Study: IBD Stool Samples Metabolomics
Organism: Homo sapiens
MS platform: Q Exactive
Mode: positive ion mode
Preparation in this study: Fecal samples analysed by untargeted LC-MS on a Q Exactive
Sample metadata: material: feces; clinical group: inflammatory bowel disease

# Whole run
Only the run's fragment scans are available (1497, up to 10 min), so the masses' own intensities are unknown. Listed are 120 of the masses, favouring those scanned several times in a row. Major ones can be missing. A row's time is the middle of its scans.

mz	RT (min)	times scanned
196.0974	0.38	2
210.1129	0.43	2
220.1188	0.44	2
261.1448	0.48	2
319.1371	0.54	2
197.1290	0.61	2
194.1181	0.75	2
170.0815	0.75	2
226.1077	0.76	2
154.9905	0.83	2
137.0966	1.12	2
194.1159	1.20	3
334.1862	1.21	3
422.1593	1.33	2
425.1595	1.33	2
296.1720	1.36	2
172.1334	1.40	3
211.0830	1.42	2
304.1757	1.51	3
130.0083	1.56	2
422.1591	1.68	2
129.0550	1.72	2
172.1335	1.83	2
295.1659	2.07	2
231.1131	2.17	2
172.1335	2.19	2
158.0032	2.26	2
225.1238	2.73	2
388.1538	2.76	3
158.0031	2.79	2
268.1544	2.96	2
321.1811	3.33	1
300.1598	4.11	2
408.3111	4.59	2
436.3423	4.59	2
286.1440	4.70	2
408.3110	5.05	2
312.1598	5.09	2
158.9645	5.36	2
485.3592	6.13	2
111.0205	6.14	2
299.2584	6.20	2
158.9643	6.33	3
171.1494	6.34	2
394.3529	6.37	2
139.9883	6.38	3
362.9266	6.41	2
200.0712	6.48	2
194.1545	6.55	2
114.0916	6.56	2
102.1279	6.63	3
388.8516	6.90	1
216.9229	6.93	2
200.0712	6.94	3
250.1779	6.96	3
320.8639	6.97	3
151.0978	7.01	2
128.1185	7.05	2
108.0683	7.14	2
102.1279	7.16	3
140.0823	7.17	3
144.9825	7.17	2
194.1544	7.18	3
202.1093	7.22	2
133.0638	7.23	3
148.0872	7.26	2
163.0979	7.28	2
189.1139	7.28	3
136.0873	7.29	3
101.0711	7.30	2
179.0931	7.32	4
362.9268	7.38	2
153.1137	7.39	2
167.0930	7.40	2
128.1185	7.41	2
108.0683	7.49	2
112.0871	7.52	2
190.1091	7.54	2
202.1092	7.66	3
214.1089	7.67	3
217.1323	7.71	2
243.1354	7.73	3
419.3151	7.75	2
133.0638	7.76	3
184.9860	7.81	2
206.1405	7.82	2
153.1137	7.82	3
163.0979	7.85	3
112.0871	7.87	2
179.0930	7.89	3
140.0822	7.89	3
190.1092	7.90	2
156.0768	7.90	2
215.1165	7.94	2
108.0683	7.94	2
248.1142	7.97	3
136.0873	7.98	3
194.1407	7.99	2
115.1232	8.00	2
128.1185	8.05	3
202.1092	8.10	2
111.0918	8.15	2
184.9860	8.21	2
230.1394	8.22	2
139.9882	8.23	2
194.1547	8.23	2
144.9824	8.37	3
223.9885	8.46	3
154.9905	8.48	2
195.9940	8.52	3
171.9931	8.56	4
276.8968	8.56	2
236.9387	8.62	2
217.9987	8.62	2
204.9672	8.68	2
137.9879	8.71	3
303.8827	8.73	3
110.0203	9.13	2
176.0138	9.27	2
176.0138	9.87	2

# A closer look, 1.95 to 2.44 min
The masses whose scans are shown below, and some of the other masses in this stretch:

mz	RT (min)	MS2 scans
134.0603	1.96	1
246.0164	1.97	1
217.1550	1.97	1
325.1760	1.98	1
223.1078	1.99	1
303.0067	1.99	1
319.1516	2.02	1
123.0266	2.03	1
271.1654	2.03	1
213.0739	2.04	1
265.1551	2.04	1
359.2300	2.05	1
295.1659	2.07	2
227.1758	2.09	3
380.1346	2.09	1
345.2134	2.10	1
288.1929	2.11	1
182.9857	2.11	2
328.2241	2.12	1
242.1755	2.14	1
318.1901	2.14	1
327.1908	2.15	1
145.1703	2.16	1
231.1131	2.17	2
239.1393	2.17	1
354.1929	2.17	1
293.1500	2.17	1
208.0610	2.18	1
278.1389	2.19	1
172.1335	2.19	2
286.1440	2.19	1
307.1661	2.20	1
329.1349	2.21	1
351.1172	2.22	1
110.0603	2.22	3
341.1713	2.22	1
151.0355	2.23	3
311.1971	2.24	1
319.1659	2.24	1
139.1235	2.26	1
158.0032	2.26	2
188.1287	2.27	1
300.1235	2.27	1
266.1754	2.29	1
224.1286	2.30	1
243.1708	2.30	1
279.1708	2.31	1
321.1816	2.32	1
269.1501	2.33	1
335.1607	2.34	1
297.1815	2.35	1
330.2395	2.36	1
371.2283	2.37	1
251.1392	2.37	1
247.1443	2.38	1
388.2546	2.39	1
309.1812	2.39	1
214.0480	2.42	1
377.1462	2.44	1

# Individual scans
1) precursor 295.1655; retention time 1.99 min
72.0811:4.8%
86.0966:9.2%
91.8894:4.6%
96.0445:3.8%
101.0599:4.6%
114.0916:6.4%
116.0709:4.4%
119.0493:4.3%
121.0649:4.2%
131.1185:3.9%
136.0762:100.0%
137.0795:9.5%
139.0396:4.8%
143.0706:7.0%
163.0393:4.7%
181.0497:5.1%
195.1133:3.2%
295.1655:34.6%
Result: Likely H-Tyr-Leu-OH, CC(C)CC(NC(=O)C(N)Cc1ccc(O)cc1)C(=O)O or a close isomer (C15H22N2O4, [M+H]+). Estimated probability 0.78. Class: Carboxylic acids and derivatives.
Annotated peaks:
  m/z 72.0811 C4H10N+
  m/z 86.0966 C5H12N+
  m/z 101.0599 C5H9O2+
  m/z 114.0916 C6H12NO+
  m/z 116.0709 C5H10NO2+
  m/z 119.0493 C8H7O+
  m/z 121.0649 C8H9O+
  m/z 136.0762 C8H10NO+
  m/z 139.0396 C7H7O3+
  m/z 143.0706 C7H11O3+
  m/z 163.0393 C9H7O3+
  m/z 181.0497 C9H9O4+
  m/z 295.1655 precursor

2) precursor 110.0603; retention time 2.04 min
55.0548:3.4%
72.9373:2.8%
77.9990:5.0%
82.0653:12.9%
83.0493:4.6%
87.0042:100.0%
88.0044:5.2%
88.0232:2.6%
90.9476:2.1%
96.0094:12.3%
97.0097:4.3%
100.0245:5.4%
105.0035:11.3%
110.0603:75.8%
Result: The ion is C6H8NO+. A better scan would help confirm this. Much of the strong signal is not assigned to this ion.

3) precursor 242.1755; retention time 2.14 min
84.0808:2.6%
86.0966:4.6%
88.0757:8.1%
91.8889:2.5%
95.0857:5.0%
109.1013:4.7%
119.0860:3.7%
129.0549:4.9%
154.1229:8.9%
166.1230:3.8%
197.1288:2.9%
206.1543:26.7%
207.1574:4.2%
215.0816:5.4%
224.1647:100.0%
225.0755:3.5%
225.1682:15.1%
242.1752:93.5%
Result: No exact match. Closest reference: delta-Decalactone, CCCCCC1CCCC(=O)O1 ([M+H]+ 171.1380), shifted by +71.0371 (+C3H5NO). Ion C13H24NO3+, neutral C13H23NO3. The formula is firmer than the structure.
Annotated peaks:
  m/z 95.0857 C7H11+
  m/z 109.1013 C8H13+
  m/z 154.1229 C9H16NO+
  m/z 166.1230 C10H16NO+
  m/z 206.1543 C13H20NO+
  m/z 224.1647 C13H22NO2+
  m/z 242.1752 precursor

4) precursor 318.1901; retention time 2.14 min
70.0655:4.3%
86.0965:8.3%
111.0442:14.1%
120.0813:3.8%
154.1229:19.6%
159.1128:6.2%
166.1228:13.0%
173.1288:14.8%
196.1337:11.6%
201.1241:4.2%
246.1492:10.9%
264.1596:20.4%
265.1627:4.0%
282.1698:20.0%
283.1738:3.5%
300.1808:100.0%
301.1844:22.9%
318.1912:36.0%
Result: Ion C15H28NO6+, likely [M+H]+ of C15H27NO6; structure open. Estimated probability 0.94.
Annotated peaks:
  m/z 70.0655 C4H8N+
  m/z 86.0965 C5H12N+
  m/z 111.0442 C6H7O2+
  m/z 154.1229 C9H16NO+
  m/z 166.1228 C10H16NO+
  m/z 196.1337 C11H18NO2+
  m/z 246.1492 C15H20NO2+
  m/z 264.1596 C15H22NO3+
  m/z 282.1698 C15H24NO4+
  m/z 300.1808 C15H26NO5+
  m/z 318.1912 precursor

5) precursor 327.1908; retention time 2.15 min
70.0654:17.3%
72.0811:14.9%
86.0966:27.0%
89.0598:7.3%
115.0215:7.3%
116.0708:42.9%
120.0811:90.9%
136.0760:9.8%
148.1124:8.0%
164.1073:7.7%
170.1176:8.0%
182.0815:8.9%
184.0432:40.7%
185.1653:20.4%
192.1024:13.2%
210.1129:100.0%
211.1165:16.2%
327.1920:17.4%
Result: Best ion formula, uncertain: C16H27N2O5+. Estimated probability 0.71.
Annotated peaks:
  m/z 70.0654 C4H8N+
  m/z 72.0811 C4H10N+
  m/z 86.0966 C5H12N+
  m/z 89.0598 C4H9O2+
  m/z 116.0708 C5H10NO2+
  m/z 120.0811 C8H10N+
  m/z 136.0760 C8H10NO+
  m/z 148.1124 C10H14N+
  m/z 164.1073 C10H14NO+
  m/z 170.1176 C9H16NO2+
  m/z 182.0815 C9H12NO3+
  m/z 185.1653 C10H21N2O+
  m/z 192.1024 C11H14NO2+
  m/z 210.1129 C11H16NO3+
  m/z 327.1920 precursor

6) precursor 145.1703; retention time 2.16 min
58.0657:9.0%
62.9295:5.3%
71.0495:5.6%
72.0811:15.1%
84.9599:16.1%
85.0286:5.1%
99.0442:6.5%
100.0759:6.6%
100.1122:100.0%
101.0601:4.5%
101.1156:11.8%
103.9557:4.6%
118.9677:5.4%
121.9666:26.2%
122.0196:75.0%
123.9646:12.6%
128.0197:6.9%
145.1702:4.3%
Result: Ion C8H21N2+, likely [M+H]+ of C8H20N2; structure open. Much of the strong signal is not assigned to this ion.

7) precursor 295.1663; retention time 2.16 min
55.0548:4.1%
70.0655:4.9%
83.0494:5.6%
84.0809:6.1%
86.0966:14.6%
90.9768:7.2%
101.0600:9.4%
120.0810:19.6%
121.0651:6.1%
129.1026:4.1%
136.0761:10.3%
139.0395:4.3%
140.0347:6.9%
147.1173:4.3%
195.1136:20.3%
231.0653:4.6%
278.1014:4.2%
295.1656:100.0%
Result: Likely H-Leu-Tyr-OH, CC(C)CC(N)C(=O)NC(Cc1ccc(O)cc1)C(=O)O or a close isomer (C15H22N2O4, [M+H]+). Estimated probability 0.82. Class: Carboxylic acids and derivatives. A better scan would help confirm this.
Possible structures for C15H22N2O4 [M+H]+ (probability):
  H-Leu-Tyr-OH, CC(C)CC(N)C(=O)NC(Cc1ccc(O)cc1)C(=O)O 37%
  Ile-Tyr, CCC(C)C(N)C(=O)NC(Cc1ccc(O)cc1)C(=O)O 6%
  none of these 57%
Annotated peaks:
  m/z 55.0548 C4H7+
  m/z 70.0655 C4H8N+
  m/z 83.0494 C5H7O+
  m/z 84.0809 C5H10N+
  m/z 86.0966 C5H12N+
  m/z 101.0600 C5H9O2+
  m/z 120.0810 C8H10N+
  m/z 121.0651 C8H9O+
  m/z 129.1026 C6H13N2O+
  m/z 136.0761 C8H10NO+
  m/z 139.0395 C7H7O3+
  m/z 140.0347 C6H6NO3+
  m/z 147.1173 C11H15+
  m/z 195.1136 C10H15N2O2+
  m/z 295.1656 precursor

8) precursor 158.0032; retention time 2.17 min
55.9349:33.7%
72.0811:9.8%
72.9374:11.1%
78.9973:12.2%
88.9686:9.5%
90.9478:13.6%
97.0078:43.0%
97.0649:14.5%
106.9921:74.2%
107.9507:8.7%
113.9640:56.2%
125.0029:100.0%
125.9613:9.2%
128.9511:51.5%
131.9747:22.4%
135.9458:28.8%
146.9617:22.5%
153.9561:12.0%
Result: Likely iron adduct ion: FeC5H10O2+. A better scan would help confirm this. Estimated probability 0.94.

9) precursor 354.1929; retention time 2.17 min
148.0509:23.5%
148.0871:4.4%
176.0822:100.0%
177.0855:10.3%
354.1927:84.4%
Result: Ion C19H24N5O2+, likely [M+H]+ of C19H23N5O2; structure open. Estimated probability 0.95. Class: Diazinanes.
Possible structures for C19H23N5O2 [M+H]+ (probability):
  O=c1n(CCCN2CCN(c3cccc(O)c3)CC2)nc2ccccn12 (in silico) 9%
  O=c1n(CCCN2CCN(c3ccc(O)cc3)CC2)nc2ccccn12 (in silico) 4%
  O=c1n(CCCN2CCN(c3ccccc3O)CC2)nc2ccccn12 (in silico) 3%
  none of these 84%
Annotated peaks:
  m/z 148.0509 C7H6N3O+
  m/z 148.0871 C8H10N3+
  m/z 176.0822 C9H10N3O+
  m/z 354.1927 precursor

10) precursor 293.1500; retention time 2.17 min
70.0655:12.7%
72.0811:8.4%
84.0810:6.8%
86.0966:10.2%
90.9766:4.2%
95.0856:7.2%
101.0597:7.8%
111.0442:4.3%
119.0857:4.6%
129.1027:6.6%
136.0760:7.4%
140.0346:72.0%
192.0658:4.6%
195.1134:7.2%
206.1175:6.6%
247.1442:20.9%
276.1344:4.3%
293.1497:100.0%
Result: Ion C15H21N2O4+, likely [M+H]+ of C15H20N2O4; structure open. Estimated probability 0.70.
Annotated peaks:
  m/z 70.0655 C4H8N+
  m/z 72.0811 C4H10N+
  m/z 84.0810 C5H10N+
  m/z 86.0966 C5H12N+
  m/z 95.0856 C7H11+
  m/z 101.0597 C5H9O2+
  m/z 111.0442 C6H7O2+
  m/z 119.0857 C9H11+
  m/z 129.1027 C6H13N2O+
  m/z 136.0760 C8H10NO+
  m/z 140.0346 C6H6NO3+
  m/z 192.0658 C10H10NO3+
  m/z 195.1134 C10H15N2O2+
  m/z 206.1175 C12H16NO2+
  m/z 247.1442 C14H19N2O2+
  m/z 293.1497 precursor

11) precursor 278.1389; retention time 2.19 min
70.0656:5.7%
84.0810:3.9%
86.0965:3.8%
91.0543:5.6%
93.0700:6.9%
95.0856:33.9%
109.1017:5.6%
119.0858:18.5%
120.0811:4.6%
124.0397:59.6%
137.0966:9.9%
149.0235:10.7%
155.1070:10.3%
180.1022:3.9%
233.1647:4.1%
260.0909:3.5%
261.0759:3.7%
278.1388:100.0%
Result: The ion is C15H20NO4+. Estimated probability 0.95.
Annotated peaks:
  m/z 70.0656 C4H8N+
  m/z 84.0810 C5H10N+
  m/z 86.0965 C5H12N+
  m/z 91.0543 C7H7+
  m/z 93.0700 C7H9+
  m/z 95.0856 C7H11+
  m/z 109.1017 C8H13+
  m/z 119.0858 C9H11+
  m/z 120.0811 C8H10N+
  m/z 124.0397 C6H6NO2+
  m/z 137.0966 C9H13O+
  m/z 149.0235 C8H5O3+
  m/z 155.1070 C9H15O2+
  m/z 180.1022 C10H14NO2+
  m/z 278.1388 precursor

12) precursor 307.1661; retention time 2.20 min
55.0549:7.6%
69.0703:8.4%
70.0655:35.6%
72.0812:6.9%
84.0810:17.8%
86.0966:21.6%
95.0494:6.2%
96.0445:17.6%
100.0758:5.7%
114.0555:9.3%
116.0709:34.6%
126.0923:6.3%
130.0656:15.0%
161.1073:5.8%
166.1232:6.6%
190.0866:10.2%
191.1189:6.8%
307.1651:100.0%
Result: Best ion formula, uncertain: C16H23N2O4+. Estimated probability 0.88. Class: Carboxylic acids and derivatives. A better scan would help confirm this.
Annotated peaks:
  m/z 55.0549 C4H7+
  m/z 69.0703 C5H9+
  m/z 70.0655 C4H8N+
  m/z 72.0812 C4H10N+
  m/z 84.0810 C5H10N+
  m/z 86.0966 C5H12N+
  m/z 95.0494 C6H7O+
  m/z 96.0445 C5H6NO+
  m/z 100.0758 C5H10NO+
  m/z 114.0555 C5H8NO2+
  m/z 116.0709 C5H10NO2+
  m/z 126.0923 C7H12NO+
  m/z 130.0656 C9H8N+
  m/z 161.1073 C10H13N2+
  m/z 166.1232 C10H16NO+
  m/z 190.0866 C11H12NO2+
  m/z 191.1189 C11H15N2O+
  m/z 307.1651 precursor

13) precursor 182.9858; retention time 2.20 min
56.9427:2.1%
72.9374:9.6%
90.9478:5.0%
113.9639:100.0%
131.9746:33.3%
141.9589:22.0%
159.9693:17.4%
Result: Likely inorganic or metal-containing ion. Estimated probability 0.80.

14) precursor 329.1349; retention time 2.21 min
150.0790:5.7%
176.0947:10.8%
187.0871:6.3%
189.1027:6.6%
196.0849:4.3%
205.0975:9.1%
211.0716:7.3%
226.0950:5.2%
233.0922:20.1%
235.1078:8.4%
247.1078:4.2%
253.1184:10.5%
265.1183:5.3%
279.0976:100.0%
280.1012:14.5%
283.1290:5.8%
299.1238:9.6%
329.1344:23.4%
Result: Ion C14H21N2O7+, likely [M+H]+ of C14H20N2O7; structure open. Estimated probability 0.96. Class: Carboxylic acids and derivatives.
Possible structures for C14H20N2O7 [M+H]+ (probability):
  CC=C(NC1=C(OC)C(=NCC(=O)O)CC(O)(CO)C1)C(=O)O 21%
  COC1=C(NC(C(=O)O)C(C)O)C=C(CO)CC1=NCC(=O)O (in silico) 7%
  none of these 72%
Annotated peaks:
  m/z 176.0947 C10H12N2O+•
  m/z 187.0871 C11H11N2O+
  m/z 189.1027 C11H13N2O+
  m/z 205.0975 C11H13N2O2+
  m/z 211.0716 C9H11N2O4+
  m/z 233.0922 C12H13N2O3+
  m/z 235.1078 C12H15N2O3+
  m/z 247.1078 C13H15N2O3+
  m/z 253.1184 C12H17N2O4+
  m/z 265.1183 C13H17N2O4+
  m/z 279.0976 C13H15N2O5+
  m/z 283.1290 C13H19N2O5+
  m/z 299.1238 C13H19N2O6+
  m/z 329.1344 precursor

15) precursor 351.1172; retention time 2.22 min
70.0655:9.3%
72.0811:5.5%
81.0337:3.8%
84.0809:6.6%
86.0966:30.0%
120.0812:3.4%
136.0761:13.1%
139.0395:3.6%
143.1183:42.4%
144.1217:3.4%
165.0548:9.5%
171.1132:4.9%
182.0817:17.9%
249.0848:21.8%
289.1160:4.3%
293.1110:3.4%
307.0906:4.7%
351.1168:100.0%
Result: Comes out with scan 14, and the two masses fit one molecule, C14H20N2O7, as [M+H]+ there and [M+Na]+ here. That would make the ion C14H20N2NaO7+.
Possible structures for C14H20N2O7 [M+Na]+ (probability):
  COC1=C(NC(C(=O)O)C(C)O)CC(CO)=CC1=NCC(=O)O 29%
  CC=C(NC1=C(OC)C(=NCC(=O)O)CC(O)(CO)C1)C(=O)O 9%
  none of these 62%
Annotated peaks:
  m/z 70.0655 C4H8N+
  m/z 72.0811 C4H10N+
  m/z 81.0337 C5H5O+
  m/z 84.0809 C5H10N+
  m/z 86.0966 C5H12N+
  m/z 120.0812 C8H10N+
  m/z 136.0761 C8H10NO+
  m/z 139.0395 C7H7O3+
  m/z 143.1183 C7H15N2O+
  m/z 165.0548 C9H9O3+
  m/z 171.1132 C8H15N2O2+
  m/z 182.0817 C9H12NO3+
  m/z 249.0848 C10H14N2NaO4+
  m/z 289.1160 C13H18N2NaO4+
  m/z 293.1110 C12H18N2NaO5+
  m/z 307.0906 C12H16N2NaO6+
  m/z 351.1168 precursor

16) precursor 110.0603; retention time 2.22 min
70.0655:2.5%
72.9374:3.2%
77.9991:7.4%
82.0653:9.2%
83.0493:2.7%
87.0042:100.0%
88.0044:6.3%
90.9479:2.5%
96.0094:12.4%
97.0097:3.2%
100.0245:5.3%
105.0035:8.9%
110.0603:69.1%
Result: The ion is C6H8NO+. A better scan would help confirm this. Much of the strong signal is not assigned to this ion.

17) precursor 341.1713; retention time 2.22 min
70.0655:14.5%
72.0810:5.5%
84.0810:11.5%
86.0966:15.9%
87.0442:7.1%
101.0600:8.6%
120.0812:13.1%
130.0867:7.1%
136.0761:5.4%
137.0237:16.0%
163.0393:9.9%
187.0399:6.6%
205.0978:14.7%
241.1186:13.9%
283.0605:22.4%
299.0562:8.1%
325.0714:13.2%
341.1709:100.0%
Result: Ion C16H25N2O6+, likely [M+H]+ of C16H24N2O6; structure open. Estimated probability 0.85. Class: Carboxylic acids and derivatives. A better scan would help confirm this.
Possible structures for C16H24N2O6 [M+H]+ (probability):
  Miridesap, O=C(O)C1CCCN1C(=O)CCCCC(=O)N1CCCC1C(=O)O 19%
  CC(C(=O)N1CCCC1C(=O)O)C(C)C(=O)N1CCCC1C(=O)O 4%
  none of these 77%
Annotated peaks:
  m/z 70.0655 C4H8N+
  m/z 72.0810 C4H10N+
  m/z 84.0810 C5H10N+
  m/z 86.0966 C5H12N+
  m/z 87.0442 C4H7O2+
  m/z 101.0600 C5H9O2+
  m/z 120.0812 C8H10N+
  m/z 130.0867 C6H12NO2+
  m/z 136.0761 C8H10NO+
  m/z 137.0237 C7H5O3+
  m/z 163.0393 C9H7O3+
  m/z 187.0399 C11H7O3+
  m/z 205.0978 C11H13N2O2+
  m/z 241.1186 C11H17N2O4+
  m/z 341.1709 precursor

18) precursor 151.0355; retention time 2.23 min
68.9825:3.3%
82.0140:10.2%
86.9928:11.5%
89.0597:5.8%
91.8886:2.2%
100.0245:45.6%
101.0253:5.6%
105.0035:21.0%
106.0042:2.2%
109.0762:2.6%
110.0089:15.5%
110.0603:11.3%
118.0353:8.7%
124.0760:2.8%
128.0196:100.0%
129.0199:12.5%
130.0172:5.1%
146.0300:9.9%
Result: Likely magnesium adduct ion: MgC5H7N2O2+. Estimated probability 0.79.

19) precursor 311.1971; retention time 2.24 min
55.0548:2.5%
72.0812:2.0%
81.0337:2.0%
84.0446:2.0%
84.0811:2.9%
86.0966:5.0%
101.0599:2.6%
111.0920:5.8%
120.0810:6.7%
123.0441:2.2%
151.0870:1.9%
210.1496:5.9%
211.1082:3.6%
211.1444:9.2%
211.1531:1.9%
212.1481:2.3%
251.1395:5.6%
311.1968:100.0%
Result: Best ion formula, uncertain: C16H27N2O4+. Estimated probability 0.69.
Annotated peaks:
  m/z 55.0548 C4H7+
  m/z 72.0812 C4H10N+
  m/z 81.0337 C5H5O+
  m/z 84.0446 C4H6NO+
  m/z 84.0811 C5H10N+
  m/z 86.0966 C5H12N+
  m/z 101.0599 C5H9O2+
  m/z 111.0920 C6H11N2+
  m/z 120.0810 C8H10N+
  m/z 123.0441 C7H7O2+
  m/z 151.0870 C8H11N2O+
  m/z 210.1496 C12H20NO2+
  m/z 211.1082 C10H15N2O3+
  m/z 211.1444 C11H19N2O2+
  m/z 251.1395 C13H19N2O3+
  m/z 311.1968 precursor

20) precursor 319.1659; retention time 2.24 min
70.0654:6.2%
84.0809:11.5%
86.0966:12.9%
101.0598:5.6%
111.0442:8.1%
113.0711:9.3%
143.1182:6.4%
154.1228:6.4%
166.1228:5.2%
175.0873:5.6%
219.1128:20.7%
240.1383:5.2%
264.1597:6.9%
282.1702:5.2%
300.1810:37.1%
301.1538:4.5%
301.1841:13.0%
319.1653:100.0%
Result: Best ion formula, uncertain: C17H23N2O4+. Estimated probability 0.58.
Possible structures for C17H19NO4 [M+NH4]+ (probability):
  Oxymorphone, CN1CCC23c4c5ccc(O)c4OC2C(=O)CCC3(O)C1C5 22%
  none of these 78%
Annotated peaks:
  m/z 70.0654 C4H8N+
  m/z 84.0809 C5H10N+
  m/z 86.0966 C5H12N+
  m/z 101.0598 C5H9O2+
  m/z 111.0442 C6H7O2+
  m/z 113.0711 C5H9N2O+
  m/z 143.1182 C7H15N2O+
  m/z 154.1228 C9H16NO+
  m/z 166.1228 C10H16NO+
  m/z 175.0873 C10H11N2O+
  m/z 219.1128 C12H15N2O2+
  m/z 240.1383 C16H18NO+
  m/z 264.1597 C15H22NO3+
  m/z 319.1653 precursor

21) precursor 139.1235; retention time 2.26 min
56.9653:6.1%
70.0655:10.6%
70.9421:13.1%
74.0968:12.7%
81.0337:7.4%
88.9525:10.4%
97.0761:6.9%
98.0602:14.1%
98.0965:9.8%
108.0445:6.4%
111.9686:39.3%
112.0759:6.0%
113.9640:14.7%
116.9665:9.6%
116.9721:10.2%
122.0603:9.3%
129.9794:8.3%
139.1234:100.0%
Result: Best ion formula, uncertain: C8H15N2+. Possibly formed in the source.

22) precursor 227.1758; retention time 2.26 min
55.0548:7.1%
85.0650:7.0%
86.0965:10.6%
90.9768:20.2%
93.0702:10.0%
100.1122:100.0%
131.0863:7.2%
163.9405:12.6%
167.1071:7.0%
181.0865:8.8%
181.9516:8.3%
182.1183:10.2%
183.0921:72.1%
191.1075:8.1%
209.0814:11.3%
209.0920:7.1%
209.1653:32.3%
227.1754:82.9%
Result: Best ion formula, uncertain: C12H23N2O2+. Estimated probability 0.61.
Possible structures for C12H22N2O2 [M+H]+ (probability):
  1,8-diazacyclotetradecane-2,7-dione, O=C1CCCCC(=O)NCCCCCCN1 10%
  none of these 90%
Annotated peaks:
  m/z 55.0548 C4H7+
  m/z 85.0650 C5H9O+
  m/z 86.0965 C5H12N+
  m/z 93.0702 C7H9+
  m/z 100.1122 C6H14N+
  m/z 131.0863 C10H11+
  m/z 167.1071 C10H15O2+
  m/z 182.1183 C10H16NO2+
  m/z 209.1653 C12H21N2O+
  m/z 227.1754 precursor

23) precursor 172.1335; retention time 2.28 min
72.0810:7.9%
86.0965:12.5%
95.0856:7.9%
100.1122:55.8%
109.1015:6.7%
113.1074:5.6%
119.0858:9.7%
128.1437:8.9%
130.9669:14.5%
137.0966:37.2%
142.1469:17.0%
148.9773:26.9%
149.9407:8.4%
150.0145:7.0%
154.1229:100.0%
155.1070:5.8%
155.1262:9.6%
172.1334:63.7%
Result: Likely gabapentin, NCC1(CC(=O)O)CCCCC1 or a close isomer (C9H17NO2, [M+H]+). Estimated probability 0.88.
Possible structures for C9H17NO2 [M+H]+ (probability):
  gabapentin, NCC1(CC(=O)O)CCCCC1 45%
  none of these 55%
Annotated peaks:
  m/z 72.0810 C4H10N+
  m/z 86.0965 C5H12N+
  m/z 95.0856 C7H11+
  m/z 100.1122 C6H14N+
  m/z 109.1015 C8H13+
  m/z 119.0858 C9H11+
  m/z 128.1437 C8H18N+
  m/z 137.0966 C9H13O+
  m/z 154.1229 C9H16NO+
  m/z 155.1070 C9H15O2+
  m/z 172.1334 precursor

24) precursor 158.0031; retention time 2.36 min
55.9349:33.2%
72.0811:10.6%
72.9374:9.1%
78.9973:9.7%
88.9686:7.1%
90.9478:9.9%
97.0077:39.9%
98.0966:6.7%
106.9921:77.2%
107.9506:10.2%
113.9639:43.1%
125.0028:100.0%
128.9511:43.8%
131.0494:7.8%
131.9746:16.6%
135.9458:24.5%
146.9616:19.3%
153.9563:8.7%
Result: Unassigned.

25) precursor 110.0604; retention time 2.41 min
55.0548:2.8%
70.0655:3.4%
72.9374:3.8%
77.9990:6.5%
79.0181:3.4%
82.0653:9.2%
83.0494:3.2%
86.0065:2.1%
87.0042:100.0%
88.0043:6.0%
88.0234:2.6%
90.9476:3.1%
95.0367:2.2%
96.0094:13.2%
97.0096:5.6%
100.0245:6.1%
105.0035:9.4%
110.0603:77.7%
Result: The ion is C6H8NO+. A better scan would help confirm this. Much of the strong signal is not assigned to this ion.

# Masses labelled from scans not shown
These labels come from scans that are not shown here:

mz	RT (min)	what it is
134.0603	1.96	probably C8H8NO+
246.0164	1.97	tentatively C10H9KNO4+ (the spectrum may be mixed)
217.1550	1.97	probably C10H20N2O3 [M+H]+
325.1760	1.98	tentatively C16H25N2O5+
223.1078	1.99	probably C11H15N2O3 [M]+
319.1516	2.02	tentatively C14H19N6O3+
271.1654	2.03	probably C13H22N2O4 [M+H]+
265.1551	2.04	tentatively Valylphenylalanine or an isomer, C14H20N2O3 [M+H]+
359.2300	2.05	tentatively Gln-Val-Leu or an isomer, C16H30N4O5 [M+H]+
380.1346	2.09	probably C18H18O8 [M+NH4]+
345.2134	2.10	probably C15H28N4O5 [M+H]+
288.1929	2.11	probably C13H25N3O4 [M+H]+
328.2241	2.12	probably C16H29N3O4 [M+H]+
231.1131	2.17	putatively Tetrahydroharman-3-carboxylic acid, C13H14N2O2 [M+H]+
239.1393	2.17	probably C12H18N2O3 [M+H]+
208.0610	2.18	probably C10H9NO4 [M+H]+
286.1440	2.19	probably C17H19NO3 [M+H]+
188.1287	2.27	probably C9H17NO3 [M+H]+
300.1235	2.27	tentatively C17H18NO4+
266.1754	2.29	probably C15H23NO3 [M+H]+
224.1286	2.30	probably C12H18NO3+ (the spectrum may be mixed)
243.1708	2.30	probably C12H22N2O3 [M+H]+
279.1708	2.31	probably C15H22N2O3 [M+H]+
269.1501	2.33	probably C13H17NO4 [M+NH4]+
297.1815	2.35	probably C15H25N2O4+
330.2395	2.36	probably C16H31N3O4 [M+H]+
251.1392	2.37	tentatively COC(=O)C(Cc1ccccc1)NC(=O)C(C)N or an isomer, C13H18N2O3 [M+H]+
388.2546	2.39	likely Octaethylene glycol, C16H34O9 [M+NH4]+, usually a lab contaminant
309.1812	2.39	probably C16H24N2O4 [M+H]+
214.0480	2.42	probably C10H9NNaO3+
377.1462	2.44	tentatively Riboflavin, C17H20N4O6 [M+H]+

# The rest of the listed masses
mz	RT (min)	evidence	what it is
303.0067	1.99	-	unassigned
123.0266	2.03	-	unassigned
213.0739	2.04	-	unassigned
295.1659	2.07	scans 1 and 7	likely H-Tyr-Leu-OH or an isomer, C15H22N2O4 [M+H]+
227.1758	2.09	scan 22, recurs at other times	tentatively C12H23N2O2+ (perhaps background, or a peak's tail)
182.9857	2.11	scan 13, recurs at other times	probably an inorganic or metal-containing ion (perhaps background, or a peak's tail)
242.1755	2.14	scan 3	probably C13H23NO3 [M+H]+
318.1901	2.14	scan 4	probably C15H27NO6 [M+H]+
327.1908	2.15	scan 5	tentatively C16H27N2O5+
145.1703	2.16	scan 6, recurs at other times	probably C8H20N2 [M+H]+ (the spectrum may be mixed) (perhaps background, or a peak's tail)
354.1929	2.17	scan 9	probably C19H23N5O2 [M+H]+
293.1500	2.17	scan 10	probably C15H20N2O4 [M+H]+
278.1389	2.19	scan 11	C15H20NO4+
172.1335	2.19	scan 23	likely gabapentin or an isomer, C9H17NO2 [M+H]+
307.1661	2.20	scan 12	tentatively C16H23N2O4+
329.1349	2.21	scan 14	probably C14H20N2O7 [M+H]+
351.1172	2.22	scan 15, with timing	probably [M+Na]+ of the molecule that gives 329.1349 (C14H20N2O7)
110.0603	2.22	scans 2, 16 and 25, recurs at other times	probably C6H8NO+ (the spectrum may be mixed) (perhaps background, or a peak's tail)
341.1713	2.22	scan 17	probably C16H24N2O6 [M+H]+
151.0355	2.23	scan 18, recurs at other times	probably a magnesium adduct ion (perhaps background, or a peak's tail)
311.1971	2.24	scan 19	tentatively C16H27N2O4+
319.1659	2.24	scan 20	tentatively C17H23N2O4+
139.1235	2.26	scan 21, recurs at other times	tentatively C8H15N2+ (perhaps background, or a peak's tail)
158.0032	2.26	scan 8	probably an iron adduct ion
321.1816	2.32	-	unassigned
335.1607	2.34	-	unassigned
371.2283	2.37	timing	probably [M+H]+ of the molecule that gives 388.2546 (likely Octaethylene glycol), usually a lab contaminant
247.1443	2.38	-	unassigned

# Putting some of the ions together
- At 2.21 min, 2 masses probably come from one molecule, C14H20N2O7: 329.1349 [M+H]+ and 351.1172 [M+Na]+.
- At 2.39 min, 2 masses probably come from one molecule, likely Octaethylene glycol (C16H34O9), usually a lab contaminant: 388.2546 [M+NH4]+ and 371.2283 [M+H]+.